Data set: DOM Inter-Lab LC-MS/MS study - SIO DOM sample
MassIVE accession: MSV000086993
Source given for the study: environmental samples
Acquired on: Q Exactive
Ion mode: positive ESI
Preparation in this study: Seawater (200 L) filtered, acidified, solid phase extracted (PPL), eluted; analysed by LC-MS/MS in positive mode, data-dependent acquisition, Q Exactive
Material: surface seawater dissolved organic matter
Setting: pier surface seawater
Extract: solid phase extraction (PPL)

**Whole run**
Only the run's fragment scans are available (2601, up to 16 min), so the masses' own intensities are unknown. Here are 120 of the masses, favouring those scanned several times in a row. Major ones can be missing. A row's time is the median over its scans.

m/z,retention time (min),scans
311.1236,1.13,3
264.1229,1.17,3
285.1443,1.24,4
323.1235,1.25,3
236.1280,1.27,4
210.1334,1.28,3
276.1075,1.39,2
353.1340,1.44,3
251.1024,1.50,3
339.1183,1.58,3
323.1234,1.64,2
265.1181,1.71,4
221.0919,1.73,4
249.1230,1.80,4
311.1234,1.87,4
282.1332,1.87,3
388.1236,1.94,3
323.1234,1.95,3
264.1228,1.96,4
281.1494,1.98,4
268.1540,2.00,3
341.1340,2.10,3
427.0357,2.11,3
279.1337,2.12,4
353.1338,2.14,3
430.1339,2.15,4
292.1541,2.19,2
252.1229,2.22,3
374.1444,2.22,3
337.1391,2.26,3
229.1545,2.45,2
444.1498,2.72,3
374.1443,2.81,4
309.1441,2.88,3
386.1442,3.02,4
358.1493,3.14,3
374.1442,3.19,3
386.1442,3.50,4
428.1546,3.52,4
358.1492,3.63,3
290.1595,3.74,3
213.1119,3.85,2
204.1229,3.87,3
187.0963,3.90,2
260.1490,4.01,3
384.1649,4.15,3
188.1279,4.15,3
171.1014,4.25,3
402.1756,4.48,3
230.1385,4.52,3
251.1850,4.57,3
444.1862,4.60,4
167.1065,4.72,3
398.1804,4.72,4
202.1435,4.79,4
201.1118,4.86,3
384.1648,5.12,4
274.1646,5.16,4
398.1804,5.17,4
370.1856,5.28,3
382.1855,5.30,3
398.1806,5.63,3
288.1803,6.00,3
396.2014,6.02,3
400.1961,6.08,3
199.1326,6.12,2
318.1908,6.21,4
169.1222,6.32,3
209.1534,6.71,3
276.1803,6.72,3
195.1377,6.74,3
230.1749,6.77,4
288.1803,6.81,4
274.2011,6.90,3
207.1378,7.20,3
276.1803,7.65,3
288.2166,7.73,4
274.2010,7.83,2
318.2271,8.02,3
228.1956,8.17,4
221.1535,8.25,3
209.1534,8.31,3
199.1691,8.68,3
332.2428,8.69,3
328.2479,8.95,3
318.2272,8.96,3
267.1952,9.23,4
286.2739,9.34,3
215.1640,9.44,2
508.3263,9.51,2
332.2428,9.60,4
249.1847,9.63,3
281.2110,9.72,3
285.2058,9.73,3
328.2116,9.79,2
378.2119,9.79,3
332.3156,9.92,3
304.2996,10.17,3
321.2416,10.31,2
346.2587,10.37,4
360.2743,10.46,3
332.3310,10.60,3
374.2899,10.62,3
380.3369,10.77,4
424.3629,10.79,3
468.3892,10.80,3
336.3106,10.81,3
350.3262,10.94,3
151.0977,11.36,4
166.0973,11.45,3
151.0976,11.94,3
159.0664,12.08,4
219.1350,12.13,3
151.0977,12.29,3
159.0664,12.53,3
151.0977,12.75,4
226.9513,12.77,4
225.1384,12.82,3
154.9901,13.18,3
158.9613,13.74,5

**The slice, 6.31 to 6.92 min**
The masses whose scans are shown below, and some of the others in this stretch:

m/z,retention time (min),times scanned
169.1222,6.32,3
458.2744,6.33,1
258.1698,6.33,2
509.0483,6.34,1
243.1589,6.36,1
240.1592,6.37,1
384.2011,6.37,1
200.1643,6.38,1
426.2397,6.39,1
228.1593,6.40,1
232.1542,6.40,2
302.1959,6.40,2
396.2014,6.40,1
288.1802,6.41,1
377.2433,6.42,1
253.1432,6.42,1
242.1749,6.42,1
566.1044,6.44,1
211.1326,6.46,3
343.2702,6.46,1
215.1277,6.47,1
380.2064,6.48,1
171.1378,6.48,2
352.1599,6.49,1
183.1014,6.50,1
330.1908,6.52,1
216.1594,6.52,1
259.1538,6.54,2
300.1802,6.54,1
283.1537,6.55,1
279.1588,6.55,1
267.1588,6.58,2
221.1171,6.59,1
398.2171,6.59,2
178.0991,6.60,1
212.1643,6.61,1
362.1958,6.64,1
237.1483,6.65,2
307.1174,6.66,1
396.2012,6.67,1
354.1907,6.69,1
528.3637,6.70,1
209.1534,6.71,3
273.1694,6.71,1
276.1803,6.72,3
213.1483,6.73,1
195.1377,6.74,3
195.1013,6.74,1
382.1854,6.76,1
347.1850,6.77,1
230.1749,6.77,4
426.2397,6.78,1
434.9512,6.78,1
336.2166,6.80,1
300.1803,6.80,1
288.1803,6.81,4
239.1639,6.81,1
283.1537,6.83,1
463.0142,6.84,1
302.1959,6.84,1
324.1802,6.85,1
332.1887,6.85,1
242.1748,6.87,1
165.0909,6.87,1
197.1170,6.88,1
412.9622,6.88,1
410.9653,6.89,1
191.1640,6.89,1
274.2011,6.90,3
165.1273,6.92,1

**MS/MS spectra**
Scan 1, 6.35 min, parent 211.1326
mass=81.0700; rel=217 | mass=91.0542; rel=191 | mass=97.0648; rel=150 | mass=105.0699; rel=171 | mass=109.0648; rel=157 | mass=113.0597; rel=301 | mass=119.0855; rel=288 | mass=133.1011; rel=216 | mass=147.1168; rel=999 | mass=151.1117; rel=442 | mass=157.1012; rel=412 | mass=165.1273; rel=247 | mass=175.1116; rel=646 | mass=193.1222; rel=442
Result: Ion formula C12H19O3+; adduct and structure open.

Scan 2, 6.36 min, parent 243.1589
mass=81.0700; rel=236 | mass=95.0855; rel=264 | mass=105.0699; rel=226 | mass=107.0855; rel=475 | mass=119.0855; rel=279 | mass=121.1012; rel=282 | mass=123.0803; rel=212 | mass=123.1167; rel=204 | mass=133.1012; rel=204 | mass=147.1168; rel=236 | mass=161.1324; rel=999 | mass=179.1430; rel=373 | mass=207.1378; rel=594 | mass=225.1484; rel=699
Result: C13H23O4+; most likely C13H22O4 as [M+H]+. No structure assigned.

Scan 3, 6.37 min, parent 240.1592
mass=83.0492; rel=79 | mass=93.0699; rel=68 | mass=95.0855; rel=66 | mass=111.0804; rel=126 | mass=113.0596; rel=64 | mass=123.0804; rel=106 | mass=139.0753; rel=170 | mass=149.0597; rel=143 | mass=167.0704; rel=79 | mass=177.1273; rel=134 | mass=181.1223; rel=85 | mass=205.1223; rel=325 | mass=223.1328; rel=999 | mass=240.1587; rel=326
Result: Ion formula C13H22NO3+; adduct and structure open.

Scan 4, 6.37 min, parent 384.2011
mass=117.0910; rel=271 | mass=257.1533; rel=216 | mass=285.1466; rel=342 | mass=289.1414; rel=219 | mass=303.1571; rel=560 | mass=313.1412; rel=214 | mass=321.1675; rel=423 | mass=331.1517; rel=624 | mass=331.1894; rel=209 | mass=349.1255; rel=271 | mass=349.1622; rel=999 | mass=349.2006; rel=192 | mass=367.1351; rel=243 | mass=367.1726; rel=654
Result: Ion formula C19H30NO7+; adduct and structure open. A better scan would help confirm this.

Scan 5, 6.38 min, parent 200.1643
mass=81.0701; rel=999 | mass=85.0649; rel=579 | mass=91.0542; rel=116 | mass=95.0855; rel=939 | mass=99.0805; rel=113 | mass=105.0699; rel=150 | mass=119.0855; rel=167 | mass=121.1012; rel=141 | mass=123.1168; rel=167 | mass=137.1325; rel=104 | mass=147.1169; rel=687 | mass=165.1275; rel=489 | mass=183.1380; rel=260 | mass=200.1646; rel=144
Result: Ion formula C11H22NO2+; adduct and structure open.

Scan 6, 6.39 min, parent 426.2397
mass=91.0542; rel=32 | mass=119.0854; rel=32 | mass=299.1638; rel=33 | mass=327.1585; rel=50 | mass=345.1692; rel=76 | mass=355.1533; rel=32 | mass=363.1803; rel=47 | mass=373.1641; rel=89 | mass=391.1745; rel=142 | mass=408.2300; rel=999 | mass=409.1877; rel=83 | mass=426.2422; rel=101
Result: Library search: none. Candidate ion formulas, none certain: C22H37NO5P+ 0.87. If right, neutral C22H36NO5P, [M+H]+. Neutral losses: H2O to 408.2300.

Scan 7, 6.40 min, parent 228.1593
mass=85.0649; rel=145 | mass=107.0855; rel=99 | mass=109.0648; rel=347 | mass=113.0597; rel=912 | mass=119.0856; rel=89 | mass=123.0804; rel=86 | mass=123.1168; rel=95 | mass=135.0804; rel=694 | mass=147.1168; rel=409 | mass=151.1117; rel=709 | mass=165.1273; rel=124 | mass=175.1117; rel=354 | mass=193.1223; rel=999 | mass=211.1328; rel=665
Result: Ion formula C12H22NO3+; adduct and structure open.

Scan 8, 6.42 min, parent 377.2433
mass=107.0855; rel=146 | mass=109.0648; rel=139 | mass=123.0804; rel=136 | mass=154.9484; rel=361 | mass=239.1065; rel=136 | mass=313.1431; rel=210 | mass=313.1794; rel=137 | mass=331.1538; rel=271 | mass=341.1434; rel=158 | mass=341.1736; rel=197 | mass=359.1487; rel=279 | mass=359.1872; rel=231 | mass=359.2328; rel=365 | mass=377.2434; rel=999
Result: Best ion formula, uncertain: C21H33N2O4+.

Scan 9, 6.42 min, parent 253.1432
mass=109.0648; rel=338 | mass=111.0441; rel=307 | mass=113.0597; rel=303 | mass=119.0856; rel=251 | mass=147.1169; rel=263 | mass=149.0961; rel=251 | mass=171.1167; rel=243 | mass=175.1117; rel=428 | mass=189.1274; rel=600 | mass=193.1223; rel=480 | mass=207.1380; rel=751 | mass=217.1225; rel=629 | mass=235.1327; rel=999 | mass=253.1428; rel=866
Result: Ion formula C14H21O4+; adduct and structure open.

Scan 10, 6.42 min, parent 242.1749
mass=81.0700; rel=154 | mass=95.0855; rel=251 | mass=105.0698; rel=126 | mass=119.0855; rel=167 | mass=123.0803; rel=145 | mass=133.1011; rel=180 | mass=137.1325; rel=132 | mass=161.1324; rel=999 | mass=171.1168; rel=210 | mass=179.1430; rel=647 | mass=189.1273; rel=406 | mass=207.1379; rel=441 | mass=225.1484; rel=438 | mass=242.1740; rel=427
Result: Ion formula C13H24NO3+; adduct and structure open.

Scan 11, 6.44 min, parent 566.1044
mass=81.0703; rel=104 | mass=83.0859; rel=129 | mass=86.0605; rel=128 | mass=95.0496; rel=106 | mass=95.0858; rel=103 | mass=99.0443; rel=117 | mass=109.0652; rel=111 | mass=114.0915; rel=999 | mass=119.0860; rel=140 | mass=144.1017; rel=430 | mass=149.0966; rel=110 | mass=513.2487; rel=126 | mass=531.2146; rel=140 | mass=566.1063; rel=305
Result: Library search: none. No confident formula. Fragments with one fitting formula: 144.1017 C7H14NO2+, 114.0915 C6H12NO+, 99.0443 C5H7O2+, 86.0605 C4H8NO+, 83.0859 C6H11+.

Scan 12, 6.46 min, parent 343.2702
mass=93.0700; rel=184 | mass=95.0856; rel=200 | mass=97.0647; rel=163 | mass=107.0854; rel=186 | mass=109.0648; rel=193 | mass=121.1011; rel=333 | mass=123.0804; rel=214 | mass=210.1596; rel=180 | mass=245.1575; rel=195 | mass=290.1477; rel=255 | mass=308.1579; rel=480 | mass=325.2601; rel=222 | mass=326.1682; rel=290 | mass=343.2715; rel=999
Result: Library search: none. No confident formula. Neutral losses: H2O to 325.2601. Fragments with one fitting formula: 109.0648 C7H9O+, 107.0854 C8H11+, 97.0647 C6H9O+, 95.0856 C7H11+, 93.0700 C7H9+.

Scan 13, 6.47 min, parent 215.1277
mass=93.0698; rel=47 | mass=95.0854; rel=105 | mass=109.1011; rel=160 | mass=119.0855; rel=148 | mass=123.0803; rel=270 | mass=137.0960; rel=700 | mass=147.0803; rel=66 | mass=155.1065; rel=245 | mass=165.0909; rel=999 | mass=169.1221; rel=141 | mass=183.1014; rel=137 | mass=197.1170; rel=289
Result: Ion formula C11H19O4+; adduct and structure open.

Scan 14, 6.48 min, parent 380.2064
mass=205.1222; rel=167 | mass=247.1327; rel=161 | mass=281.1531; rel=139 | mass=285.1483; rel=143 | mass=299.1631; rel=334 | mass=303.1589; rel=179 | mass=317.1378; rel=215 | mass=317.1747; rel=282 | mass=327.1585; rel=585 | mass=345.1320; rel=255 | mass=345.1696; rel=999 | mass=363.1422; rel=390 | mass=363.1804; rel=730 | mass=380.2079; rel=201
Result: C20H30NO6+; most likely C20H26O6 as [M+NH4]+. No structure assigned.

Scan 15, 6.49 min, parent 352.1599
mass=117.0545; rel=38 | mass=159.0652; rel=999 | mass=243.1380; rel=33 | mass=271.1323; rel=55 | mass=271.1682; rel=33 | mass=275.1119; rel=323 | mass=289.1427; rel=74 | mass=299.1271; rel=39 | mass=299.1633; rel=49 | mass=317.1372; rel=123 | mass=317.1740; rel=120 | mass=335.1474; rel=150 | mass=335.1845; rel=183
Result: C14H26NO9+; most likely C14H22O9 as [M+NH4]+. No structure assigned.
Structure candidates for C14H22O9 [M+NH4]+, most likely first:
[2-acetyloxy-3-(2,3-diacetyloxypropoxy)propyl] acetate, CC(=O)OCC(COCC(COC(C)=O)OC(C)=O)OC(C)=O, p=0.17
CC(=O)OCC(COC(C)=O)OC(COC(C)=O)COC(C)=O, p=0.09
CC(=O)OCC(COC(C)=O)OCC(COC(C)=O)OC(C)=O, p=0.03
not listed, p=0.71

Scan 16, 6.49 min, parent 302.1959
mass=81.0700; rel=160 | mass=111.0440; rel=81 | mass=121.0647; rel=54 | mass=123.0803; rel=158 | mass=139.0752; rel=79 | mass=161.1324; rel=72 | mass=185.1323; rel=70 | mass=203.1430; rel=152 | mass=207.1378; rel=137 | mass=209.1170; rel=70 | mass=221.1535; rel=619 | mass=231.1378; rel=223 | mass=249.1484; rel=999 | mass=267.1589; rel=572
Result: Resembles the [M+H]+ spectrum of a known compound (NC(CCCCCC(=O)O)CCCCC(=O)O, m/z 246.1700); the precursor differs by +C3H4O. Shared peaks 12, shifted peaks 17. So [M+H]+ of C15H27NO5. Treat the relationship as a lead only.

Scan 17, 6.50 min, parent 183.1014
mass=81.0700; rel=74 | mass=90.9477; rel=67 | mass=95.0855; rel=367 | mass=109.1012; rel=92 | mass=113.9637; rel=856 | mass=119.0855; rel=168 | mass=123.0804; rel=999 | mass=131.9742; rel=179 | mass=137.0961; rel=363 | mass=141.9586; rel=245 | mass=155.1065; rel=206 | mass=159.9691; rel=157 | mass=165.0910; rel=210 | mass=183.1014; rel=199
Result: Best ion formula, uncertain: C10H15O3+.

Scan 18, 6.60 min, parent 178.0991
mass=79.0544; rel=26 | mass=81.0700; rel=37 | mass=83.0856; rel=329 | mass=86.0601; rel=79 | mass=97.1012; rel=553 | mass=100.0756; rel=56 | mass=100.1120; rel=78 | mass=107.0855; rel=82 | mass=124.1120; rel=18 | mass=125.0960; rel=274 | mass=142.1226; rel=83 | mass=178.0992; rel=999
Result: [M+H]+ of C8H16ClNO; best candidate, uncertain: 8-chlorooctanamide, NC(=O)CCCCCCCCl. Class: Fatty Acyls.
Structure candidates for C8H16ClNO [M+H]+, most likely first:
8-chlorooctanamide, NC(=O)CCCCCCCCl, p=0.64
not listed, p=0.36

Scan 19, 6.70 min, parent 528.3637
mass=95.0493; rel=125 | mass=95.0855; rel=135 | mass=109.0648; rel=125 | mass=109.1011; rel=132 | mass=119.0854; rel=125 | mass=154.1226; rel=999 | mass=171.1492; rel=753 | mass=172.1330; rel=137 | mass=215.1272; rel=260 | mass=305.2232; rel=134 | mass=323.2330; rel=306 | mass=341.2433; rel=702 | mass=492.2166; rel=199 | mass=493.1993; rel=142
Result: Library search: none. Candidate ion formulas, none certain: C27H50N3O7+ 0.13. Fragments with one fitting formula: 172.1330 C9H18NO2+, 171.1492 C9H19N2O+, 154.1226 C9H16NO+, 109.1011 C8H13+, 95.0855 C7H11+.

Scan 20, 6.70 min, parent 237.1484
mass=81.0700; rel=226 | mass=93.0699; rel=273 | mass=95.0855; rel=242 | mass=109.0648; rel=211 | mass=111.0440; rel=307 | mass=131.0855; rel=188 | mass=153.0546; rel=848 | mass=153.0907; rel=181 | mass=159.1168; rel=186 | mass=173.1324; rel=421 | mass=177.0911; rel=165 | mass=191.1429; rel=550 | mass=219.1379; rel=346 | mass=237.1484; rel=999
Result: Ion formula C14H21O3+; adduct and structure open. A better scan would help confirm this.

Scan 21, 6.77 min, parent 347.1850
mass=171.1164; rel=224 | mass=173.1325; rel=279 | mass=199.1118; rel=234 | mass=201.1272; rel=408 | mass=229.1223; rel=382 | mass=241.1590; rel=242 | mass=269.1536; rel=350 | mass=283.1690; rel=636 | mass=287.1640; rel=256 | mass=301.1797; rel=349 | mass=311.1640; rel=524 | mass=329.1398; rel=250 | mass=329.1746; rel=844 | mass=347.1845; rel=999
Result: Ion formula C20H27O5+; adduct and structure open.

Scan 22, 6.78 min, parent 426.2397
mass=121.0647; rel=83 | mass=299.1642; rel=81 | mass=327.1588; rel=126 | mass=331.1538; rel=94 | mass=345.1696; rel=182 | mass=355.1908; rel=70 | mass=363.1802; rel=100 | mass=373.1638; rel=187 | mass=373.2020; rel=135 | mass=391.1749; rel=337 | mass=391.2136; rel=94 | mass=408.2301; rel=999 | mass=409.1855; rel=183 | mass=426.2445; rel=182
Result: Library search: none. No confident formula. Neutral losses: H2O to 408.2301. Fragments with one fitting formula: 121.0647 C8H9O+.

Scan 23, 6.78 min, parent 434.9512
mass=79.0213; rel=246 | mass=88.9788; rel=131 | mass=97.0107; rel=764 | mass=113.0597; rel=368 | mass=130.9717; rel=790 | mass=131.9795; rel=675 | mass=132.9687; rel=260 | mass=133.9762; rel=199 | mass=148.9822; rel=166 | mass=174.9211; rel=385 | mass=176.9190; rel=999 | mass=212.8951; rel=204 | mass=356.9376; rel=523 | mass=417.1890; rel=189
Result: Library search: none. No confident formula. Fragments with one fitting formula: 113.0597 C6H9O2+.

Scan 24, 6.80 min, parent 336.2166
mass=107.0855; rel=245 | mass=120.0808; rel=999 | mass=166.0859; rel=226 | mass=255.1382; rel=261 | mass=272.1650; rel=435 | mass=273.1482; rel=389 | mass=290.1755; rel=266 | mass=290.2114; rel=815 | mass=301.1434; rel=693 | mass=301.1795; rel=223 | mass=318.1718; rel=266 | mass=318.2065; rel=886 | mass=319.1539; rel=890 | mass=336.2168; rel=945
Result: Ion formula C19H30NO4+; adduct and structure open.

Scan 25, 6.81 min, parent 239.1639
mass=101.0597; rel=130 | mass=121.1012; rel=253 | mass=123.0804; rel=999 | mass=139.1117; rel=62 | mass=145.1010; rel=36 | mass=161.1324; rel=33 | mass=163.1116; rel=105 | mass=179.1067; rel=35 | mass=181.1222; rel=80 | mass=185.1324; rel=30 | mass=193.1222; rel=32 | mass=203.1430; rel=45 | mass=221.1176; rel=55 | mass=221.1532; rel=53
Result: Ion formula C14H23O3+; adduct and structure open.

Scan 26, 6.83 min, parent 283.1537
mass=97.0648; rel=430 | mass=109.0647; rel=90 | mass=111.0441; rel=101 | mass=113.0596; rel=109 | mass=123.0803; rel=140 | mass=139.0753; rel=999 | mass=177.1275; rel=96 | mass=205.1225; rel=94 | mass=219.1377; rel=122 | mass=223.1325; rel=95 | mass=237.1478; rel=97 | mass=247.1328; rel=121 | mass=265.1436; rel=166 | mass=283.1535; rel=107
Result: Ion formula C15H23O5+; adduct and structure open.

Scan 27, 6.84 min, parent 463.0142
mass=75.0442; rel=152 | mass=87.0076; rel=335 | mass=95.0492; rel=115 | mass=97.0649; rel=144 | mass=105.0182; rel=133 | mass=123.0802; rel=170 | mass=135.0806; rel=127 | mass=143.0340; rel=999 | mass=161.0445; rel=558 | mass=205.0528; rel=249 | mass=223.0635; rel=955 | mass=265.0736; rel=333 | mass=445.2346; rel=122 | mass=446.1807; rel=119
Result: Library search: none. Candidate ion formulas, none certain: C11H17N2O14P2+ 0.60. If right, neutral C11H16N2O14P2, [M+H]+. Fragments with one fitting formula: 161.0445 C6H9O5+, 143.0340 C6H7O4+, 97.0649 C6H9O+, 87.0076 C3H3O3+, 75.0442 C3H7O2+.

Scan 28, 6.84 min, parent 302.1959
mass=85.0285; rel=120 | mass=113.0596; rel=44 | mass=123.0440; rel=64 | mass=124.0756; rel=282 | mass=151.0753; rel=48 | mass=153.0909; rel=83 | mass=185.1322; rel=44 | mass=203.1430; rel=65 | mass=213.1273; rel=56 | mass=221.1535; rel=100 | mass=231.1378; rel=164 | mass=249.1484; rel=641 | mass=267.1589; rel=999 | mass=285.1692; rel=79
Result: Ion formula C15H28NO5+; adduct and structure open.

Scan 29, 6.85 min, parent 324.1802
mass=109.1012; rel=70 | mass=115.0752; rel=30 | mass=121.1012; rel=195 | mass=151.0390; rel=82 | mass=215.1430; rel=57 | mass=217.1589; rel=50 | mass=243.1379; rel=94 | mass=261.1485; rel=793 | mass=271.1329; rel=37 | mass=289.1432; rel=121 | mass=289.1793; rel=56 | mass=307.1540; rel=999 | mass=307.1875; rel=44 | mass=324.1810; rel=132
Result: C17H26NO5+; most likely C17H22O5 as [M+NH4]+. No structure assigned.

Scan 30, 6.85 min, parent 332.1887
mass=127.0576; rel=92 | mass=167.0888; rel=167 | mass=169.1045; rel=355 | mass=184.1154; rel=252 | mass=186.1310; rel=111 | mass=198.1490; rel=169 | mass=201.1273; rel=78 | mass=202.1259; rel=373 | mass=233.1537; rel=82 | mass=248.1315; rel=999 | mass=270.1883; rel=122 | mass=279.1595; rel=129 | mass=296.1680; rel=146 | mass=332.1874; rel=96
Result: C16H30NO4S+; most likely C16H29NO4S as [M+H]+. No structure assigned. Class: Carboxylic acids and derivatives.

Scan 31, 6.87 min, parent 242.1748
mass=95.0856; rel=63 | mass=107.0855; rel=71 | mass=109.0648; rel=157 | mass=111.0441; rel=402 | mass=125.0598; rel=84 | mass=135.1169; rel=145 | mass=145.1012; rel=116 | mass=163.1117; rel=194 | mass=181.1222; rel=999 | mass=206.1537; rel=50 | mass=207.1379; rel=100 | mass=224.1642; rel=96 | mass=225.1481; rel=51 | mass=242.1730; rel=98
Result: Ion formula C13H24NO3+; adduct and structure open.

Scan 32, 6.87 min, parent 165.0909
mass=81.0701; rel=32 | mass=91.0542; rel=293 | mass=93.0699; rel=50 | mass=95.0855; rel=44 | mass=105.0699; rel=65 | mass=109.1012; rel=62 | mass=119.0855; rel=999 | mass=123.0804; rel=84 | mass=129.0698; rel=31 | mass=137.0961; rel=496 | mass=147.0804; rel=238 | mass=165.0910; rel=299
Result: Ion formula C10H13O2+; adduct and structure open.

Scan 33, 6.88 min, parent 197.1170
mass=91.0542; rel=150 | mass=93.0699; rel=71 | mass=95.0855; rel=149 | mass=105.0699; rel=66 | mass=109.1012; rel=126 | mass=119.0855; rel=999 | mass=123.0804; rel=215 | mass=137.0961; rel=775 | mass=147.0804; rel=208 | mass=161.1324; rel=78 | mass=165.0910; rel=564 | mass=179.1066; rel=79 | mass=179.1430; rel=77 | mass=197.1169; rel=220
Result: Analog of Methyl jasmonate (CCC=CCC1C(=O)CCC1CC(=O)OC); mass difference -28.0313, -C2H4. 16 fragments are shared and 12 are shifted. Likely C11H16O3, observed as [M+H]+. The link is tentative.

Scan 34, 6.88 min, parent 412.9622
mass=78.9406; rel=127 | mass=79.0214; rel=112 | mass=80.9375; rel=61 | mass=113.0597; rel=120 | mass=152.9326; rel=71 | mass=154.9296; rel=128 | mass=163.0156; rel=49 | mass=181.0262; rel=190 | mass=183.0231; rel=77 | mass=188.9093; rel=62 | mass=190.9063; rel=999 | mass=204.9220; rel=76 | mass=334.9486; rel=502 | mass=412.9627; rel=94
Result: Reads as inorganic or metal-containing ion.

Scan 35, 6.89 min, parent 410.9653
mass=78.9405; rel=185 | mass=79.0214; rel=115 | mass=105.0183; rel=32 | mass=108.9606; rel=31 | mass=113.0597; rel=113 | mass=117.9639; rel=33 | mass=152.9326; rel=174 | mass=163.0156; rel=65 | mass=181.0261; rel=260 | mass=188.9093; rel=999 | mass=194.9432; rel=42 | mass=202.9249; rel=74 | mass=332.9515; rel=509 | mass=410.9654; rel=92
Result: Reads as inorganic or metal-containing ion.

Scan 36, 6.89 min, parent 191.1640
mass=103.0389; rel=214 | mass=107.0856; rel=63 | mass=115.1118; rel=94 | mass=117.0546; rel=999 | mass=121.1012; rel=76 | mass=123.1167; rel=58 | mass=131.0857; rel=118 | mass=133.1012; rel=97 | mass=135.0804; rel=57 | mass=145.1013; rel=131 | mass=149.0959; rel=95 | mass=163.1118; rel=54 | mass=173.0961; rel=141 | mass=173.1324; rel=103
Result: Ion formula C10H23O3+; adduct and structure open. A better scan would help confirm this. Much of the strong signal is not assigned to this ion.

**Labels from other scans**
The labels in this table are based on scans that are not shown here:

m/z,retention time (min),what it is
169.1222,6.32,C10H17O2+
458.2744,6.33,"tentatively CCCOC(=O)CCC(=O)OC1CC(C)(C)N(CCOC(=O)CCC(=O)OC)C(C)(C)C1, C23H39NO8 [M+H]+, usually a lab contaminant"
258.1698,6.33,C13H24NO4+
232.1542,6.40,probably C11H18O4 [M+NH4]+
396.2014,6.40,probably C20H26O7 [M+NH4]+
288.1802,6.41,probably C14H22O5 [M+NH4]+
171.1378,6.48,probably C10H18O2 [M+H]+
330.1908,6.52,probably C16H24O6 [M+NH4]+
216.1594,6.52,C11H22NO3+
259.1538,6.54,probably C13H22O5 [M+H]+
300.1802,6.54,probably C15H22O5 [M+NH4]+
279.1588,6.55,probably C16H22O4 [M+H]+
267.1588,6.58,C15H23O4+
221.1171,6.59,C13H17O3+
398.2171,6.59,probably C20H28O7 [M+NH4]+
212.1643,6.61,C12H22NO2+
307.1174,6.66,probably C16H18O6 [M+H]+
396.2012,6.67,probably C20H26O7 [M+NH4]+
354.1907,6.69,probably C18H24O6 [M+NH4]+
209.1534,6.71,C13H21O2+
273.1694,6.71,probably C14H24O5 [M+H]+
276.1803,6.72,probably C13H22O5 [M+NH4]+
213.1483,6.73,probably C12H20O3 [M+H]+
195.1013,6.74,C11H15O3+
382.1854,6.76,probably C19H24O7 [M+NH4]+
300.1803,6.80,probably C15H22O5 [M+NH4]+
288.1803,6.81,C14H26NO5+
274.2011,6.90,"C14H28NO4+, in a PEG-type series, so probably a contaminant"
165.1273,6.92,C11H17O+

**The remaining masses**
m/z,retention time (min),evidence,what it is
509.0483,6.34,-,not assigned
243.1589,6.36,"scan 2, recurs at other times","probably C13H22O4 [M+H]+ (perhaps background, or a peak's tail)"
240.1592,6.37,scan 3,C13H22NO3+
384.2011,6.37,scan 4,probably C19H30NO7+
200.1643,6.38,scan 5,C11H22NO2+
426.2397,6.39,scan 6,not assigned
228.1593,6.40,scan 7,C12H22NO3+
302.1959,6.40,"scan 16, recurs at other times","probably C15H27NO5 [M+H]+ (perhaps background, or a peak's tail)"
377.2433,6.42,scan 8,tentatively C21H33N2O4+
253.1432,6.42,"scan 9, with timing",probably [M+H-H2O]+ of the molecule that gives 288.1802 (C14H22O5)
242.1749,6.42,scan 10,C13H24NO3+
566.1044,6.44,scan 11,not assigned
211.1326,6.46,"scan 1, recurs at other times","C12H19O3+ (perhaps background, or a peak's tail)"
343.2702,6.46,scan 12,not assigned
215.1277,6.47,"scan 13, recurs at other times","C11H19O4+ (perhaps background, or a peak's tail)"
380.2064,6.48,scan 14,probably C20H26O6 [M+NH4]+
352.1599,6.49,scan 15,probably C14H22O9 [M+NH4]+
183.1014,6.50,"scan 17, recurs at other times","tentatively C10H15O3+ (perhaps background, or a peak's tail)"
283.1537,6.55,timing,probably [M+H]+ of the molecule that gives 300.1802 (C15H22O5)
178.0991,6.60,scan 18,"tentatively 8-chlorooctanamide, C8H16ClNO [M+H]+"
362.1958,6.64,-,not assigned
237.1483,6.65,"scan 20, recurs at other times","probably C14H21O3+ (perhaps background, or a peak's tail)"
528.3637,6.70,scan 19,not assigned
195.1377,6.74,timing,probably [M+H-H2O]+ of the molecule that gives 213.1483 (C12H20O3)
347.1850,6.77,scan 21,C20H27O5+
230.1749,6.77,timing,probably [M+NH4]+ of the molecule that gives 213.1483 (C12H20O3)
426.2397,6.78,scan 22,not assigned
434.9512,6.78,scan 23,not assigned
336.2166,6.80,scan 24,C19H30NO4+
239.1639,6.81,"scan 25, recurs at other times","C14H23O3+ (perhaps background, or a peak's tail)"
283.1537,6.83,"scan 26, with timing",probably [M+H]+ of the molecule that gives 300.1803 (C15H22O5)
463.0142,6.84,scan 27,not assigned
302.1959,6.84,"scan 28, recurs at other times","C15H28NO5+ (perhaps background, or a peak's tail)"
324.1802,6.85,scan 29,probably C17H22O5 [M+NH4]+
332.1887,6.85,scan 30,probably C16H29NO4S [M+H]+
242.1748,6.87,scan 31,C13H24NO3+
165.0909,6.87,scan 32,C10H13O2+
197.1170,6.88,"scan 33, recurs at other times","probably C11H16O3 [M+H]+ (perhaps background, or a peak's tail)"
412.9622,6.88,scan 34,probably an inorganic or metal-containing ion
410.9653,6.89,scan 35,probably an inorganic or metal-containing ion
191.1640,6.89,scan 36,probably C10H23O3+ (the spectrum may be mixed)

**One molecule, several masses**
- At 6.41 min, 2 masses probably come from one molecule, C14H22O5: 288.1802 [M+NH4]+ and 253.1432 [M+H-H2O]+.
- At 6.54 min, 2 masses probably come from one molecule, C15H22O5: 300.1802 [M+NH4]+ and 283.1537 [M+H]+.
- At 6.73 min, 3 masses probably come from one molecule, C12H20O3: 213.1483 [M+H]+, 230.1749 [M+NH4]+ and 195.1377 [M+H-H2O]+.
- At 6.80 min, 2 masses probably come from one molecule, C15H22O5: 300.1803 [M+NH4]+ and 283.1537 [M+H]+.